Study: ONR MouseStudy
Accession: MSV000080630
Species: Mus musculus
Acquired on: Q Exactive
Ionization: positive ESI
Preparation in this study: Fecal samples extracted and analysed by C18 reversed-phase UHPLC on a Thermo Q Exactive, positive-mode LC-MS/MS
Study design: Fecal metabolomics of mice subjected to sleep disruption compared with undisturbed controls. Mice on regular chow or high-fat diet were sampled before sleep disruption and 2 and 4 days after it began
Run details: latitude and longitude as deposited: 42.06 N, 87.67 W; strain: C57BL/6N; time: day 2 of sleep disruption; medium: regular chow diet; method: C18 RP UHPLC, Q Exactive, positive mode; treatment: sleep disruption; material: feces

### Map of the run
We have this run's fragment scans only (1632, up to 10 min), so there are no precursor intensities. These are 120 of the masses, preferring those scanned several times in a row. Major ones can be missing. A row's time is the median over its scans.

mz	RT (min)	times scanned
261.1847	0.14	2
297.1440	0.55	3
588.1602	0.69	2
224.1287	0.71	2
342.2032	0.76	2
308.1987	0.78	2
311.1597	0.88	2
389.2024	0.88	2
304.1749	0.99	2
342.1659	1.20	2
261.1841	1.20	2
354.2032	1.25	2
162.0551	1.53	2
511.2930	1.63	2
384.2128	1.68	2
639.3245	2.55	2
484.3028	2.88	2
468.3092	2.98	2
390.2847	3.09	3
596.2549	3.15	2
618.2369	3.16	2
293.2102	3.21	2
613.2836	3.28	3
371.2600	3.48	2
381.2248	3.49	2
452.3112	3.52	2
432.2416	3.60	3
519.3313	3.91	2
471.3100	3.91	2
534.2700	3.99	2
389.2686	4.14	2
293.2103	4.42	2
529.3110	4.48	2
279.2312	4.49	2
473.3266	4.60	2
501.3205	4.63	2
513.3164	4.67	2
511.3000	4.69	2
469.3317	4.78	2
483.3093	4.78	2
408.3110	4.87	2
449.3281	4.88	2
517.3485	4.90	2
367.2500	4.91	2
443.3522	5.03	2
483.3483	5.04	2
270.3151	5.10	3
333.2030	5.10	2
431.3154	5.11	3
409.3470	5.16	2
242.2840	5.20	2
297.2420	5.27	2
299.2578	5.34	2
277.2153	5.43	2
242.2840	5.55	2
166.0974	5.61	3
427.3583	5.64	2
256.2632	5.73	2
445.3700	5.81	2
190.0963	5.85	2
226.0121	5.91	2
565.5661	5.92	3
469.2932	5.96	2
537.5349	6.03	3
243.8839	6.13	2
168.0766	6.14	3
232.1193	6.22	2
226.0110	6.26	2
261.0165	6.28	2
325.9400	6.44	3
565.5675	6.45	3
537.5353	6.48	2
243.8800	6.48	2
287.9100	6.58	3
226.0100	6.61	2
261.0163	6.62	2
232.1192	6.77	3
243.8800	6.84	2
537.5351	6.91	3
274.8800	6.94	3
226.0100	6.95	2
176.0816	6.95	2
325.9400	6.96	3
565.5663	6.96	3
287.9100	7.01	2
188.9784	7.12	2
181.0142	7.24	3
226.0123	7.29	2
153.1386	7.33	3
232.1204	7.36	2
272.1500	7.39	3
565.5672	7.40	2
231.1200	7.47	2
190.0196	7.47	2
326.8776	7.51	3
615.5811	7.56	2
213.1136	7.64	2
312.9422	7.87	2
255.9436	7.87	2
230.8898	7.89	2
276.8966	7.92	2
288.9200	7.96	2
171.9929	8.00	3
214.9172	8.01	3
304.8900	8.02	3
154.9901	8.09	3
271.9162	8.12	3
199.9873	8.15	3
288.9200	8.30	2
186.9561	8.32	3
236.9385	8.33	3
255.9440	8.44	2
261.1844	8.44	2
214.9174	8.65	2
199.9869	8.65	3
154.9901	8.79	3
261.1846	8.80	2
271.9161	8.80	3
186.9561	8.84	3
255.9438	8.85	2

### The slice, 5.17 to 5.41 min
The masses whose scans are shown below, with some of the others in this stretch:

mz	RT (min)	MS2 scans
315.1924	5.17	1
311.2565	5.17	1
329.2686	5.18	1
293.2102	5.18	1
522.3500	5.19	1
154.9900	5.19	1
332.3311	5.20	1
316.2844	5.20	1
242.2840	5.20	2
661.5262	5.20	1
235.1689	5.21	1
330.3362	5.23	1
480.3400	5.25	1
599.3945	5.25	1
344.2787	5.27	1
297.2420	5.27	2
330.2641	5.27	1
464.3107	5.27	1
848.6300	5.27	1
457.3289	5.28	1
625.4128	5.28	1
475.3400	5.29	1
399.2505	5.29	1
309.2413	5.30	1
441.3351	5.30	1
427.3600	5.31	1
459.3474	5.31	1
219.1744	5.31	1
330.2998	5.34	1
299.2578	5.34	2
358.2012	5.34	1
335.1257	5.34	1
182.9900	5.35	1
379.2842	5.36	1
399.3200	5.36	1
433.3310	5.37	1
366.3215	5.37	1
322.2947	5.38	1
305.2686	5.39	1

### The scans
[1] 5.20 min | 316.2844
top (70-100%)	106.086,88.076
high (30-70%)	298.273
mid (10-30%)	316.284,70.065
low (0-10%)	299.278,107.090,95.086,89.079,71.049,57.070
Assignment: Precursor loses H2O to 298.273. Tentatively N,N-bis(2-hydroxyethyl)tetradecanamide, CCCCCCCCCCCCCC(=O)N(CCO)CCO or a related isomer (C18H37NO3, [M+H]+). Class: Fatty Acyls.

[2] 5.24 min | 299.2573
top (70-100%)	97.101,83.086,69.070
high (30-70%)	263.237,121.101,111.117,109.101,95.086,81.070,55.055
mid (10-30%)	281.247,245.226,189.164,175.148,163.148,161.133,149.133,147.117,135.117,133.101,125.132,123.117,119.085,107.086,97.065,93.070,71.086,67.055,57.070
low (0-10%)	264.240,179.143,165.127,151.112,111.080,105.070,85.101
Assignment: Assigned ions: 97.101 C7H13+, 95.086 C7H11+, 83.086 C6H11+, 69.070 C5H9+. Composition C18H35O3+; not identified further.

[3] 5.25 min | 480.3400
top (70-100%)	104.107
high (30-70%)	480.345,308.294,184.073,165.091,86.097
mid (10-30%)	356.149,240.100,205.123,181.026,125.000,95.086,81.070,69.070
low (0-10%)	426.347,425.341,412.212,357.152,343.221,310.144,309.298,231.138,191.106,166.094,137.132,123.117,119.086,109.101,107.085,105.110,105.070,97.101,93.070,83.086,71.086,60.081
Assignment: Likely formula C24H50NO6P ([M+H]+, ion C24H51NO6P+). Class: Glycerophospholipids.

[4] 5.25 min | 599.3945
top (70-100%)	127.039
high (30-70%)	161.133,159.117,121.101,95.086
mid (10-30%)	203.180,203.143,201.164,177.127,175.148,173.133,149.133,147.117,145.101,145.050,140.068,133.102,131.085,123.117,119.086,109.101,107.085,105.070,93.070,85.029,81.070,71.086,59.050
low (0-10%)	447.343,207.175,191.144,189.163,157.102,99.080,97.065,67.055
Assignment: Assigned product ions: 127.039 C6H7O3+, 95.086 C7H11+. Likely formula C36H54O7 ([M+H]+, ion C36H55O7+).

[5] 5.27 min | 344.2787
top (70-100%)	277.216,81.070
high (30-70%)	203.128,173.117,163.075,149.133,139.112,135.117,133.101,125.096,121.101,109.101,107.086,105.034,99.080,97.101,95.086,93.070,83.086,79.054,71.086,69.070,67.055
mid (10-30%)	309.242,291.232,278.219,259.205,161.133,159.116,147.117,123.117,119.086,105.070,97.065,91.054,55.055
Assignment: Likely formula C19H34O4 ([M+NH4]+, ion C19H38NO4+).

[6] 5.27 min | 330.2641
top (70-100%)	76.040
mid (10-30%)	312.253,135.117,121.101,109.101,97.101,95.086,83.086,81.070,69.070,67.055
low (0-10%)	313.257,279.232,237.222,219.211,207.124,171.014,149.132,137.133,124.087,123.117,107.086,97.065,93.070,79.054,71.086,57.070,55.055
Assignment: Neutral losses: H2O (water) to 312.253. C18H35NO4, seen as [M+H]+. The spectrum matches 3-hydroxyhexadecanoyl glycine, CCCCCCCCCCCCCC(O)CC(=O)NCC(=O)O (MSI level 2). Chain isomers are possible. Class: Organic acids and derivatives / Carboxylic acids and derivatives.

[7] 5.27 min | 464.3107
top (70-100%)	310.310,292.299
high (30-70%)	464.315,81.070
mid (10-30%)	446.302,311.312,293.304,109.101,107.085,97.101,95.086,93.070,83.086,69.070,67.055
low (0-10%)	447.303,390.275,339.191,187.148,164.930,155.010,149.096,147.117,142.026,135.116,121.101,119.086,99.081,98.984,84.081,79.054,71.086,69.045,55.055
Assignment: Peaks explained: 310.310 C20H40NO+, 292.299 C20H38N+, 81.070 C6H9+. Tentative: LPE O-18:2 (C23H46NO6P, [M+H]+). Class: ether lysophosphatidylethanolamine.

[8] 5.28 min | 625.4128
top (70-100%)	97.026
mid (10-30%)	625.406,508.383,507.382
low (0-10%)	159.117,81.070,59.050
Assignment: Likely formula C36H58O7 ([M+Na]+, ion C36H58NaO7+).

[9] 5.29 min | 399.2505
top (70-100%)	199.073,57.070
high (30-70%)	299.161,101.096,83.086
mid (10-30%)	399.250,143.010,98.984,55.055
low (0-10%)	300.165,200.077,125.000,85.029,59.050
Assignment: C18H39O7P, seen as [M+H]+; assigned to Tri(butoxyethyl)phosphate, CCCCOCCOP(=O)(OCCOCCCC)OCCOCCCC. Class: Organic phosphoric acids and derivatives.
Chance of each structure for C18H39O7P [M+H]+: Tri(butoxyethyl)phosphate, CCCCOCCOP(=O)(OCCOCCCC)OCCOCCCC 97%; none of these 3%

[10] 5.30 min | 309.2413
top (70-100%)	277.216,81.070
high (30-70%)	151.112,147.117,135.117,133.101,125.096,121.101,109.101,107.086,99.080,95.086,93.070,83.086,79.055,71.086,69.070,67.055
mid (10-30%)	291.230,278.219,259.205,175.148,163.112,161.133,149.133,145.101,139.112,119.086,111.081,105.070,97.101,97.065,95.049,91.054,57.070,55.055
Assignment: Comes out with scan 5, and together they fit one molecule, C19H34O4, as [M+NH4]+ there and [M+H-H2O]+ here. So this ion is probably C19H33O3+.

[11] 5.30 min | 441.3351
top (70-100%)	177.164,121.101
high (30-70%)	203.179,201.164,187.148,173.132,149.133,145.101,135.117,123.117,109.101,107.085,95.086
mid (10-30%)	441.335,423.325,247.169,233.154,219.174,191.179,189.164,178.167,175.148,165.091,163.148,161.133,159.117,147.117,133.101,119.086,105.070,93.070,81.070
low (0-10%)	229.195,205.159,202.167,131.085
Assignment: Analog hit: Obeticholic acid | CCC1C(O)C2C3CCC(C(C)CCC(=O)O)C3(C)CCC2C2(C)CCC(O)CC12 | [M+H-2H2O]+ | delta +56.0262 | +C3H4O. That gives C29H45O3+. The link is tentative.

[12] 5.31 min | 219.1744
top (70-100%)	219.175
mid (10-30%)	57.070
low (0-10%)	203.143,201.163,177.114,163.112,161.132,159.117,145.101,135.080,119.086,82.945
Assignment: Composition C15H23O+; not identified further.

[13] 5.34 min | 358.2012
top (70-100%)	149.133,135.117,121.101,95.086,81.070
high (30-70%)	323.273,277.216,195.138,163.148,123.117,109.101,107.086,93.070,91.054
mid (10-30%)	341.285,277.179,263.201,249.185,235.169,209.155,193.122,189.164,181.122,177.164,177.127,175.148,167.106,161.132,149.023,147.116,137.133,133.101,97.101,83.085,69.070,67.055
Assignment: Assigned ions: 149.133 C11H17+, 135.117 C10H15+, 95.086 C7H11+. Tentative composition C21H28NO4+.

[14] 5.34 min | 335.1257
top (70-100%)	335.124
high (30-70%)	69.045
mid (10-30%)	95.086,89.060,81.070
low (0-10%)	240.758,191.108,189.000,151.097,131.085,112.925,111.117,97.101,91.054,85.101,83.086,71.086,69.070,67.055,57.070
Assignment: Low-mass fragments fit 95.086 C7H11+, 91.054 C7H7+, 89.060 C4H9O2+, 81.070 C6H9+, 69.045 C3H5N2+. Possible markers: 91.054 (benzyl or tropylium), 89.060 (polyethylene glycol unit). Tentative formulas, best first: C13H23N2O6S+ 0.11.

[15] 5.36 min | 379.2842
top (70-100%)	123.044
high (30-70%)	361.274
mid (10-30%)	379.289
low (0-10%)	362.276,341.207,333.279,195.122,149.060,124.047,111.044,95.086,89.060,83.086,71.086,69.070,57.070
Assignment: Fragments: 361.274 C23H37O3+, 123.044 C7H7O2+, 57.070 C4H9+. Composition C23H39O4+; not identified further.

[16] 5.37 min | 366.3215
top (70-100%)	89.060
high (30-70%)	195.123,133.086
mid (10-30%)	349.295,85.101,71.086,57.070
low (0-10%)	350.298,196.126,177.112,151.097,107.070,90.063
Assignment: Fragment formulas: 349.295 C19H41O5+, 195.123 C8H19O5+, 57.070 C4H9+. Likely formula C19H40O5 ([M+NH4]+, ion C19H44NO5+). Class: Organooxygen compounds.
Chance of each structure for C19H40O5 [M+NH4]+: 2-[2-[2-(2-undecoxyethoxy)ethoxy]ethoxy]ethanol, CCCCCCCCCCCOCCOCCOCCOCCO 50%; 2-[2-[2-[2-(9-methyldecoxy)ethoxy]ethoxy]ethoxy]ethanol, CC(C)CCCCCCCCOCCOCCOCCOCCO 4%; none of these 46%

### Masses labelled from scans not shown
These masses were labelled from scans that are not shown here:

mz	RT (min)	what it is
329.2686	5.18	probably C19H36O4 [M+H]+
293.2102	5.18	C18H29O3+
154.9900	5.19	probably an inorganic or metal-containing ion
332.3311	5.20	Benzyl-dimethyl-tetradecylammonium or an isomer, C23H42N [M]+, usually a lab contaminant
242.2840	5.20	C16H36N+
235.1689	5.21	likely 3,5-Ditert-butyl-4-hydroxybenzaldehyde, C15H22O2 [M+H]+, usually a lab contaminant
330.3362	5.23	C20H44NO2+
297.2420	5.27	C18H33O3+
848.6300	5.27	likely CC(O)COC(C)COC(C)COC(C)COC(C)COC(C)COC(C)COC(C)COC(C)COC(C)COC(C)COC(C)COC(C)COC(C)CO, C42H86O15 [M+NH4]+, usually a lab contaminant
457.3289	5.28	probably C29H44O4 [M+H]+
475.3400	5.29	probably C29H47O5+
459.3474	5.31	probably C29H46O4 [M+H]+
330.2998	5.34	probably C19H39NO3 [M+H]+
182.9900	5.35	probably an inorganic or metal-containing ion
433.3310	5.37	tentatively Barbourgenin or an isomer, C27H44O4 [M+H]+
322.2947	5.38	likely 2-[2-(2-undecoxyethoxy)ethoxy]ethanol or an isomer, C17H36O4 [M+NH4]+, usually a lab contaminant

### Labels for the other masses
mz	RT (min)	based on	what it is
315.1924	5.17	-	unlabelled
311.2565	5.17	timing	probably [M+H-H2O]+ of the molecule that gives 329.2686 (C19H36O4)
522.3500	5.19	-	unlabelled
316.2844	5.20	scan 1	tentatively N,N-bis(2-hydroxyethyl)tetradecanamide or an isomer, C18H37NO3 [M+H]+, usually a lab contaminant
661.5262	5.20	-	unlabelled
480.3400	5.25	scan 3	probably C24H50NO6P [M+H]+
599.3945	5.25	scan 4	probably C36H54O7 [M+H]+
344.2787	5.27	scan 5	probably C19H34O4 [M+NH4]+
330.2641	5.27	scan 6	putatively 3-hydroxyhexadecanoyl glycine or an isomer, C18H35NO4 [M+H]+
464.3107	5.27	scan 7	tentatively LPE O-18:2 or an isomer, C23H46NO6P [M+H]+
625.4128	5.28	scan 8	probably C36H58O7 [M+Na]+
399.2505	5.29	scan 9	Tri(butoxyethyl)phosphate, C18H39O7P [M+H]+, usually a lab contaminant
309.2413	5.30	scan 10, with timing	probably [M+H-H2O]+ of the molecule that gives 344.2787 (C19H34O4)
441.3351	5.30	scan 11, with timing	probably [M+H-H2O]+ of the molecule that gives 459.3474 (C29H46O4)
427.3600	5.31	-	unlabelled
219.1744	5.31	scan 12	C15H23O+
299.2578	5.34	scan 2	C18H35O3+
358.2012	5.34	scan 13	tentatively C21H28NO4+
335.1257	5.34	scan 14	unlabelled
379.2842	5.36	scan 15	C23H39O4+
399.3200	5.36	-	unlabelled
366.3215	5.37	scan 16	probably C19H40O5 [M+NH4]+
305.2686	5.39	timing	probably [M+H]+ of the molecule that gives 322.2947 (likely 2-[2-(2-undecoxyethoxy)ethoxy]ethanol or an isomer), usually a lab contaminant

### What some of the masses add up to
- At 5.18 min, 2 masses probably come from one molecule, C19H36O4: 329.2686 [M+H]+ and 311.2565 [M+H-H2O]+.
- At 5.27 min, 2 masses probably come from one molecule, C19H34O4: 344.2787 [M+NH4]+ and 309.2413 [M+H-H2O]+.
- At 5.31 min, 2 masses probably come from one molecule, C29H46O4: 459.3474 [M+H]+ and 441.3351 [M+H-H2O]+.
- At 5.38 min, 2 masses probably come from one molecule, likely 2-[2-(2-undecoxyethoxy)ethoxy]ethanol or an isomer (C17H36O4), usually a lab contaminant: 322.2947 [M+NH4]+ and 305.2686 [M+H]+.